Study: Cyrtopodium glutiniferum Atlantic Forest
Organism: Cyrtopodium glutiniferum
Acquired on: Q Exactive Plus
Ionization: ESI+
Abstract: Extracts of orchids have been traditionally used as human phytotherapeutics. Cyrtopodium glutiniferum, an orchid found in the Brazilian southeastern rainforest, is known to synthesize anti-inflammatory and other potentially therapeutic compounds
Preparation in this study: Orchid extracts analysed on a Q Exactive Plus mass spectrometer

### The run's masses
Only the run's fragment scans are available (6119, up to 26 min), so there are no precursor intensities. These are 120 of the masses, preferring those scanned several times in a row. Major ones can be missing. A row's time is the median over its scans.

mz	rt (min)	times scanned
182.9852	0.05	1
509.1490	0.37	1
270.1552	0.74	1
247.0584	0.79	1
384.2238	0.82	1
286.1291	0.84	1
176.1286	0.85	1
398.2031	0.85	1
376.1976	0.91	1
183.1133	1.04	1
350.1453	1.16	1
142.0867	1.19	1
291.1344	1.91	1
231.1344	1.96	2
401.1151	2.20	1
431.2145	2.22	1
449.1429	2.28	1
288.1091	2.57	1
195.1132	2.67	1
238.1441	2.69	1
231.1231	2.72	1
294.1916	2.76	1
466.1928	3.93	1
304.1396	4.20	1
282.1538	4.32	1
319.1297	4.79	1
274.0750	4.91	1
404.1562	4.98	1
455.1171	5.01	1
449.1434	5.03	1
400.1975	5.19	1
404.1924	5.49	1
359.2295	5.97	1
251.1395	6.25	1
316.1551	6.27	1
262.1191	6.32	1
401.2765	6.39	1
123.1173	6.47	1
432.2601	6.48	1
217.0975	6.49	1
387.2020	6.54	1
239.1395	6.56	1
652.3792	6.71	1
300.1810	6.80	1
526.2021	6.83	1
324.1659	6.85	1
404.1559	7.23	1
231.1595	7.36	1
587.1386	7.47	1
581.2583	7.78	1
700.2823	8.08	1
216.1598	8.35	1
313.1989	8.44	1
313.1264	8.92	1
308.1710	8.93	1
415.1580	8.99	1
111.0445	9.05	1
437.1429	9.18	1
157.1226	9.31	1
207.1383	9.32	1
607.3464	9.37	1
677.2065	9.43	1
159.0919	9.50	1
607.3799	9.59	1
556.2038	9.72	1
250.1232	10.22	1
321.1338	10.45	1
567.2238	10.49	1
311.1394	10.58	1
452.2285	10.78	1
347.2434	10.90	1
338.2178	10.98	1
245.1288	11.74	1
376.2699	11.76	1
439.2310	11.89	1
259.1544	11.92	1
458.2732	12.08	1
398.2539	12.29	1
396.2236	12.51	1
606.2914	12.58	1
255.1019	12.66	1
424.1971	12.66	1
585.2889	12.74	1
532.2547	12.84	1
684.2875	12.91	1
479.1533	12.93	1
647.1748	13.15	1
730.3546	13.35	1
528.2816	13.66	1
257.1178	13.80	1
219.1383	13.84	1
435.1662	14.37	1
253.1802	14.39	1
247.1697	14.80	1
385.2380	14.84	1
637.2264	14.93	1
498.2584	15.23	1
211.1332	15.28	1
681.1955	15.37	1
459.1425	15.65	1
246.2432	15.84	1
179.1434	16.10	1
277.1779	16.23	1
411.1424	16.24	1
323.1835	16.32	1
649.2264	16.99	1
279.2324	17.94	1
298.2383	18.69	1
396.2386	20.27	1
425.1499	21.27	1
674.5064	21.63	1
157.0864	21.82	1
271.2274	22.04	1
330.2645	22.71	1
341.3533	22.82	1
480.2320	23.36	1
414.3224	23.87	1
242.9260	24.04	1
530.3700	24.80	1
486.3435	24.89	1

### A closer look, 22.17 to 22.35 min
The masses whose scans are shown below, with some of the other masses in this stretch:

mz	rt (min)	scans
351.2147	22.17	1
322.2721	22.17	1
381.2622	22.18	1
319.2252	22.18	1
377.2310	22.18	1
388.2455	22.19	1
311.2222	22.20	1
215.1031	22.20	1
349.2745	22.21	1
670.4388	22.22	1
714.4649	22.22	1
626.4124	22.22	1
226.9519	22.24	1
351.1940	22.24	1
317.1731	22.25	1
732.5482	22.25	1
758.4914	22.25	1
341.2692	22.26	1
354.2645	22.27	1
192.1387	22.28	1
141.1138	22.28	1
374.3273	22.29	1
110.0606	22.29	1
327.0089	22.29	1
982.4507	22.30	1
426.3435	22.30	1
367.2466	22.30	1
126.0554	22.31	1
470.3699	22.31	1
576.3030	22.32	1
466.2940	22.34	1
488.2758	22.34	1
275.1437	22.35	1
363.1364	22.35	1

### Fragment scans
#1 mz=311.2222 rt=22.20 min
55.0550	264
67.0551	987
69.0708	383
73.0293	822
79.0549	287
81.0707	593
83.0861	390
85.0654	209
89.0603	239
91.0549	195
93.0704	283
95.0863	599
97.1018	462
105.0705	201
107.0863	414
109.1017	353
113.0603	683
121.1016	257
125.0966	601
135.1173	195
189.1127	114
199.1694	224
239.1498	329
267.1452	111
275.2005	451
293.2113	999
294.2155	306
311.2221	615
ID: Ion formula C18H31O4+; adduct and structure open. Confidence 1.00.
Annotated peaks:
311.2221 = C18H31O4+ precursor
199.1694 = C12H23O2+
189.1127 = C9H17O4+
135.1173 = C10H15+
125.0966 = C8H13O+
121.1016 = C9H13+
113.0603 = C6H9O2+
109.1017 = C8H13+
107.0863 = C8H11+
105.0705 = C8H9+
97.1018 = C7H13+
95.0863 = C7H11+
93.0704 = C7H9+
91.0549 = C7H7+
85.0654 = C5H9O+
83.0861 = C6H11+
81.0707 = C6H9+
79.0549 = C6H7+
73.0293 = C3H5O2+
69.0708 = C5H9+
67.0551 = C5H7+
55.0550 = C4H7+

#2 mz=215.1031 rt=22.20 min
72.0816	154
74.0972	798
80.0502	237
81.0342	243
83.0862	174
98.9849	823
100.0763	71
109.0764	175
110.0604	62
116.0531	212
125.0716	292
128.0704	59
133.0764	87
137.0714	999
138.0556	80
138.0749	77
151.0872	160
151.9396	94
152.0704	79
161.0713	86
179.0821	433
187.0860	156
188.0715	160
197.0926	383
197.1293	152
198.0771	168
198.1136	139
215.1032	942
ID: C9H15N2O4+; most likely C9H14N2O4 as [M+H]+. No structure assigned. Confidence 0.99. Likely class: Diazines.
Ranked candidates for C9H14N2O4 [M+H]+:
1-(5-methylpyrazin-2-yl)butane-1,2,3,4-tetrol, Cc1cnc(C(O)C(O)C(O)CO)cn1, p=0.05
1-(6-methylpyrazin-2-yl)butane-1,2,3,4-tetrol, Cc1cncc(C(O)C(O)C(O)CO)n1, p=0.05
none of these, p=0.90
Annotated peaks:
215.1032 = C9H15N2O4+ precursor
198.0771 = C9H12NO4+ (NH3 lost)
197.0926 = C9H13N2O3+ (H2O lost)
179.0821 = C9H11N2O2+ (2 H2O lost)
161.0713 = C9H9N2O+ (3 H2O lost)
151.0872 = C8H11N2O+ (CH2O2 + H2O lost)
138.0556 = C7H8NO2+ (C2H7NO2 lost)
137.0714 = C7H9N2O+ (C2H6O3 lost)
133.0764 = C8H9N2+
128.0704 = C6H10NO2+ (C3H5NO2 lost)
125.0716 = C6H9N2O+ (C3H6O3 lost)
110.0604 = C6H8NO+
109.0764 = C6H9N2+
100.0763 = C5H10NO+
83.0862 = C6H11+
81.0342 = C5H5O+
80.0502 = C5H6N+
74.0972 = C4H12N+
72.0816 = C4H10N+

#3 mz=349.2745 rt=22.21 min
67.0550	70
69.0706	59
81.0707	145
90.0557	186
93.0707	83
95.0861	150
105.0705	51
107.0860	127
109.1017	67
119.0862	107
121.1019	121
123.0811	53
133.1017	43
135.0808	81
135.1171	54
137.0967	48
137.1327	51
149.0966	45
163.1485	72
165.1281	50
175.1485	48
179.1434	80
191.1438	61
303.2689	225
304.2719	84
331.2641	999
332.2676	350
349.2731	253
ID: Ion formula C22H37O3+; adduct and structure open. Confidence 1.00.
Ranked candidates for C22H36O3 [M+H]+:
CC=Cc1oc(CCCCCCCCCCCCC(=O)O)c(C)c1C (in silico), p=0.06
CCCC=Cc1oc(CCCCCCCCCCC(=O)O)c(C)c1C, p=0.06
none of these, p=0.88
Annotated peaks:
349.2731 = C22H37O3+ precursor
331.2641 = C22H35O2+ (H2O lost)
191.1438 = C13H19O+
179.1434 = C12H19O+
175.1485 = C13H19+
165.1281 = C11H17O+
163.1485 = C12H19+
149.0966 = C10H13O+
137.1327 = C10H17+
137.0967 = C9H13O+
135.1171 = C10H15+
135.0808 = C9H11O+
133.1017 = C10H13+
123.0811 = C8H11O+
121.1019 = C9H13+
119.0862 = C9H11+
109.1017 = C8H13+
107.0860 = C8H11+
105.0705 = C8H9+
95.0861 = C7H11+
93.0707 = C7H9+
81.0707 = C6H9+
69.0706 = C5H9+
67.0550 = C5H7+

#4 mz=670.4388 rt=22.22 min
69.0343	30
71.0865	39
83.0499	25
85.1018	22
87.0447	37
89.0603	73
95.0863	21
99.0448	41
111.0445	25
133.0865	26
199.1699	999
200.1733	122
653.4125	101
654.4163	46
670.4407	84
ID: C32H64NO13+; most likely C32H60O13 as [M+NH4]+. No structure assigned. Confidence 0.97. Likely class: Furofurans.
Ranked candidates for C32H60O13 [M+NH4]+:
CCCCCCCCCC(=O)OCCOCCOCCOCCOCCOCCOCCOCCOC(=O)CCCCC(=O)O, p=0.08
CCCCCCCCCC(=O)OCCOCCOCCOCCOCCOCCOCCOCCOC1COC2C(O)COC12 (in silico), p=0.05
none of these, p=0.87
Annotated peaks:
670.4407 = C32H64NO13+ precursor
653.4125 = C32H61O13+ (NH3 lost)
199.1699 = C12H23O2+
99.0448 = C5H7O2+
89.0603 = C4H9O2+

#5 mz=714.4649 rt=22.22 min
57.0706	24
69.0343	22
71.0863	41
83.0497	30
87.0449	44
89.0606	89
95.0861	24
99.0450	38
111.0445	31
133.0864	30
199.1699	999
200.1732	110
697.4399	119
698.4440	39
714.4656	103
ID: C34H68NO14+; most likely C34H64O14 as [M+NH4]+. No structure assigned. Confidence 0.94.
Annotated peaks:
714.4656 = C34H68NO14+ precursor
697.4399 = C34H65O14+ (NH3 lost)
199.1699 = C12H23O2+
89.0606 = C4H9O2+
87.0449 = C4H7O2+
71.0863 = C5H11+

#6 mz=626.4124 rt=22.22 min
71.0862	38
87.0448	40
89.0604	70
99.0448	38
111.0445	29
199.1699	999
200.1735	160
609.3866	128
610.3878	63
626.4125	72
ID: C30H60NO12+; most likely C30H56O12 as [M+NH4]+. No structure assigned. Confidence 0.97.
Annotated peaks:
626.4125 = C30H60NO12+ precursor
609.3866 = C30H57O12+ (NH3 lost)
199.1699 = C12H23O2+
89.0604 = C4H9O2+

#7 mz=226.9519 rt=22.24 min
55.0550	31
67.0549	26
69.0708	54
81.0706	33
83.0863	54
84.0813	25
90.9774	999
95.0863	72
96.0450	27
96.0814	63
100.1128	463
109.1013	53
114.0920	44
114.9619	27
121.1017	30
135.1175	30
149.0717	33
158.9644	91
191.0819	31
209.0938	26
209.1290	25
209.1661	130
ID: Likely salt cluster ion. Confidence 0.97.

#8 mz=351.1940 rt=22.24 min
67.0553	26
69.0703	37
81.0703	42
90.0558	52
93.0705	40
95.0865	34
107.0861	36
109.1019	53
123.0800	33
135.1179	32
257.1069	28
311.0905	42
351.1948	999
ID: Best ion formula, uncertain: C21H28NaO3+. Confidence 0.76.
Annotated peaks:
351.1948 = C21H28NaO3+ precursor
135.1179 = C10H15+
109.1019 = C8H13+
107.0861 = C8H11+
95.0865 = C7H11+
93.0705 = C7H9+
81.0703 = C6H9+
69.0703 = C5H9+
67.0553 = C5H7+

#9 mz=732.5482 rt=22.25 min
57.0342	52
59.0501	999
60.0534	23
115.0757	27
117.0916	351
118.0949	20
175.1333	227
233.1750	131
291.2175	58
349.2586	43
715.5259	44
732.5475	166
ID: Best structure, with high confidence: PPG (12), CC(O)COC(C)COC(C)COC(C)COC(C)COC(C)COC(C)COC(C)COC(C)COC(C)COC(C)COC(C)CO (C36H74O13, [M+NH4]+). Confidence 0.94.
Ranked candidates for C36H74O13 [M+NH4]+:
PPG (12), CC(O)COC(C)COC(C)COC(C)COC(C)COC(C)COC(C)COC(C)COC(C)COC(C)COC(C)COC(C)CO, p=0.94
none of these, p=0.06
Annotated peaks:
732.5475 = C36H78NO13+ precursor
715.5259 = C36H75O13+ (NH3 lost)
291.2175 = C15H31O5+
175.1333 = C9H19O3+
117.0916 = C6H13O2+
59.0501 = C3H7O+
57.0342 = C3H5O+

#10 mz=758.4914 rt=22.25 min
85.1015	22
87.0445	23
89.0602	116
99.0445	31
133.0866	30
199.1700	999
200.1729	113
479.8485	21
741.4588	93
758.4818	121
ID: C36H72NO15+; most likely C36H68O15 as [M+NH4]+. No structure assigned. Confidence 0.96.
Ranked candidates for C36H68O15 [M+NH4]+:
CCCCCCCCCC(=O)OCCOCCOCCOCCOCCOCCOCCOCCOCCOCCOC(=O)CCCCC(=O)O, p=0.43
none of these, p=0.57
Annotated peaks:
199.1700 = C12H23O2+
89.0602 = C4H9O2+

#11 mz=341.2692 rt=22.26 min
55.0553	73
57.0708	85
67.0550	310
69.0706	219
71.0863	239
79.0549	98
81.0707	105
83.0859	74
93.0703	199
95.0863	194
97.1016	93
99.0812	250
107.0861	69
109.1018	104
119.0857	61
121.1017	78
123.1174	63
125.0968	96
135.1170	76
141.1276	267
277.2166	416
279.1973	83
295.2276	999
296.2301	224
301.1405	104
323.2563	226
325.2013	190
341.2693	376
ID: C20H37O4+; most likely C20H36O4 as [M+H]+. No structure assigned. Confidence 0.92.
Annotated peaks:
341.2693 = C20H37O4+ precursor
295.2276 = C18H31O3+ (C2H6O lost)
279.1973 = C17H27O3+
141.1276 = C9H17O+
135.1170 = C10H15+
125.0968 = C8H13O+
123.1174 = C9H15+
121.1017 = C9H13+
119.0857 = C9H11+
109.1018 = C8H13+
107.0861 = C8H11+
99.0812 = C6H11O+
97.1016 = C7H13+
95.0863 = C7H11+
93.0703 = C7H9+
83.0859 = C6H11+
81.0707 = C6H9+
79.0549 = C6H7+
71.0863 = C5H11+
69.0706 = C5H9+
67.0550 = C5H7+
57.0708 = C4H9+
55.0553 = C4H7+

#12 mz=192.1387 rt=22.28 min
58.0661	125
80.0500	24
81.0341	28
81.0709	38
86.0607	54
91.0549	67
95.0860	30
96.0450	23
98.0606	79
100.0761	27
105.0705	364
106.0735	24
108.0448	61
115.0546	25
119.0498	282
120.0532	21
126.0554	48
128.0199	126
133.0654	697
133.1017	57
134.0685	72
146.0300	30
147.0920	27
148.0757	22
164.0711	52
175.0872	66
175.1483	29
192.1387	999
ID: Ion formula C12H18NO+; adduct and structure open. Confidence 0.99.
Annotated peaks:
192.1387 = C12H18NO+ precursor
133.1017 = C10H13+ (C2H5NO lost)
133.0654 = C9H9O+ (C3H9N lost)
119.0498 = C8H7O+ (C4H11N lost)
108.0448 = C6H6NO+ (C6H12 lost)
105.0705 = C8H9+ (C4H9NO lost)
98.0606 = C5H8NO+ (C7H10 lost)
95.0860 = C7H11+ (C5H7NO lost)
91.0549 = C7H7+
86.0607 = C4H8NO+
81.0709 = C6H9+
81.0341 = C5H5O+
58.0661 = C3H8N+

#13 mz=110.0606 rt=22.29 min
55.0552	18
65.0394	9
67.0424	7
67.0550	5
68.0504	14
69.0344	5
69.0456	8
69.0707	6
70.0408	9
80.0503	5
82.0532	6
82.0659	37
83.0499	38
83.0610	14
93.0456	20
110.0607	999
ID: Ion formula C6H8NO+; adduct and structure open. Confidence 0.95.
Annotated peaks:
110.0607 = C6H8NO+ precursor
83.0499 = C5H7O+ (HCN lost)
82.0659 = C5H8N+ (CO lost)
80.0503 = C5H6N+ (CH2O lost)
69.0344 = C4H5O+ (C2H3N lost)
68.0504 = C4H6N+ (C2H2O lost)
67.0550 = C5H7+ (HNCO lost)
65.0394 = C5H5+ (CH3NO lost)
55.0552 = C4H7+ (C2HNO lost)

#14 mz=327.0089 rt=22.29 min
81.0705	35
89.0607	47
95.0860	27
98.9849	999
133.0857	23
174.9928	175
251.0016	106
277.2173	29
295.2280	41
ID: Ion formula C9H19Cl3O4P+; adduct and structure open.

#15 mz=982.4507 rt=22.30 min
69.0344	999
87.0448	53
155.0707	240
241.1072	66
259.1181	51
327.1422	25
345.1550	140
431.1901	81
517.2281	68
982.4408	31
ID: C44H72NO23+; most likely C44H68O23 as [M+NH4]+. No structure assigned. Confidence 0.90.
Ranked candidates for C44H68O23 [M+NH4]+:
CC(O)CC(=O)OC(C)CC(=O)OC(C)CC(=O)OC(C)CC(=O)OC(C)CC(=O)OC(C)CC(=O)OC(C)CC(=O)OC(C)CC(=O)OC(C)CC(=O)OC(C)CC(=O)OC(C)CC(=O)O (in silico), p=0.19
none of these, p=0.81
Annotated peaks:
259.1181 = C12H19O6+
155.0707 = C8H11O3+
87.0448 = C4H7O2+
69.0344 = C4H5O+

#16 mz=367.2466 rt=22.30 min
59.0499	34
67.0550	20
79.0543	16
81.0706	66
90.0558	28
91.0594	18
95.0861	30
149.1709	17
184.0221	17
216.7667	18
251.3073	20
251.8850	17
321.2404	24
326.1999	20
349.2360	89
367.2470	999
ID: Ion formula C19H36NaO5+; adduct and structure open. Confidence 0.94.
Ranked candidates for C19H36O5 [M+Na]+:
bempedoic acid, CC(C)(CCCCCC(O)CCCCCC(C)(C)C(=O)O)C(=O)O, p=0.34
none of these, p=0.66
Annotated peaks:
367.2470 = C19H36NaO5+ precursor
349.2360 = C19H34NaO4+ (H2O lost)
95.0861 = C7H11+
81.0706 = C6H9+
79.0543 = C6H7+
67.0550 = C5H7+
59.0499 = C3H7O+

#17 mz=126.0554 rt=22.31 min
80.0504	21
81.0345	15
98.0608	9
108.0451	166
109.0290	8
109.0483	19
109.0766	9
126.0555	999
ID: Ion formula C6H8NO2+; adduct and structure open. May be an in-source fragment. Confidence 1.00.
Annotated peaks:
126.0555 = C6H8NO2+ precursor
109.0290 = C6H5O2+ (NH3 lost)
108.0451 = C6H6NO+ (H2O lost)
98.0608 = C5H8NO+ (CO lost)
81.0345 = C5H5O+ (CH3NO lost)
80.0504 = C5H6N+ (CH2O2 lost)

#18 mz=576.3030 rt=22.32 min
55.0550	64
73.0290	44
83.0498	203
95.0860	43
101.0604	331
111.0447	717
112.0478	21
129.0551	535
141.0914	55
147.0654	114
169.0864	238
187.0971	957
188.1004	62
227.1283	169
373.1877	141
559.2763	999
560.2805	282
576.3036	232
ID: C27H46NO12+; most likely C27H42O12 as [M+NH4]+. No structure assigned. Confidence 0.90.
Annotated peaks:
576.3036 = C27H46NO12+ precursor
559.2763 = C27H43O12+ (NH3 lost)
373.1877 = C18H29O8+
227.1283 = C12H19O4+
187.0971 = C9H15O4+
169.0864 = C9H13O3+
147.0654 = C6H11O4+
141.0914 = C8H13O2+
129.0551 = C6H9O3+
111.0447 = C6H7O2+
101.0604 = C5H9O2+
95.0860 = C7H11+
83.0498 = C5H7O+
73.0290 = C3H5O2+
55.0550 = C4H7+

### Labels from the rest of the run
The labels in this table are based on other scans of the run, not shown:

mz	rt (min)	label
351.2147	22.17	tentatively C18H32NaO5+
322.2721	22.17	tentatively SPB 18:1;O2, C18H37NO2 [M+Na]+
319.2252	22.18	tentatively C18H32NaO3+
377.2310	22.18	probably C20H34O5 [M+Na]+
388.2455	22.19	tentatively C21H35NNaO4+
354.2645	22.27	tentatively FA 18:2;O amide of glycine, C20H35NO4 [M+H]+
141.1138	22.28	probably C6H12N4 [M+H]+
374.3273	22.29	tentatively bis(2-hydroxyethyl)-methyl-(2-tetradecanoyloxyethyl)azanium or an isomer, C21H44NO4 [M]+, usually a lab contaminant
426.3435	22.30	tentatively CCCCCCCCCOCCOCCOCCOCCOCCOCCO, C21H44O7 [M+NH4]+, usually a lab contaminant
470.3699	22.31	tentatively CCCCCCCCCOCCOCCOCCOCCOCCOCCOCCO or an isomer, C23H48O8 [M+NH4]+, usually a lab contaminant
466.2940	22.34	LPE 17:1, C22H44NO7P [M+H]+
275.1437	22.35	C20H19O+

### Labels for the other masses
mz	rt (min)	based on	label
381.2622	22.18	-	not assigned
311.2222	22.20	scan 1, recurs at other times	C18H31O4+ (perhaps background, or a peak's tail)
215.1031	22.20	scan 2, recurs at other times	probably C9H14N2O4 [M+H]+ (perhaps background, or a peak's tail)
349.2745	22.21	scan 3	C22H37O3+
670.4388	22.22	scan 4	probably C32H60O13 [M+NH4]+
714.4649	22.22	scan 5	probably C34H64O14 [M+NH4]+
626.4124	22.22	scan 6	probably C30H56O12 [M+NH4]+
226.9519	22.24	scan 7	probably a salt cluster ion
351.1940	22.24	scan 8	tentatively C21H28NaO3+
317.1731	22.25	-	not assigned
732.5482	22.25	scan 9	PPG (12), C36H74O13 [M+NH4]+, usually a lab contaminant
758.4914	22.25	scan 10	probably C36H68O15 [M+NH4]+
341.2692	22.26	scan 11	probably C20H36O4 [M+H]+
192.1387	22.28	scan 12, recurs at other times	C12H18NO+ (perhaps background, or a peak's tail)
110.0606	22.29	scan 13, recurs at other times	C6H8NO+ (perhaps background, or a peak's tail)
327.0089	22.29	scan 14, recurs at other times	probably C9H19Cl3O4P+ (perhaps background, or a peak's tail)
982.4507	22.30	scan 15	probably C44H68O23 [M+NH4]+
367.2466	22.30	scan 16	C19H36NaO5+
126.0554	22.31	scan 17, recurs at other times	C6H8NO2+ (perhaps background, or a peak's tail)
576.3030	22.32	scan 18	probably C27H42O12 [M+NH4]+
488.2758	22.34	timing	probably [M+Na]+ of the molecule that gives 466.2940 (LPE 17:1)
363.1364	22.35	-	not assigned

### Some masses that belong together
- At 22.34 min, 2 masses probably come from one molecule, LPE 17:1 (C22H44NO7P): 466.2940 [M+H]+ and 488.2758 [M+Na]+.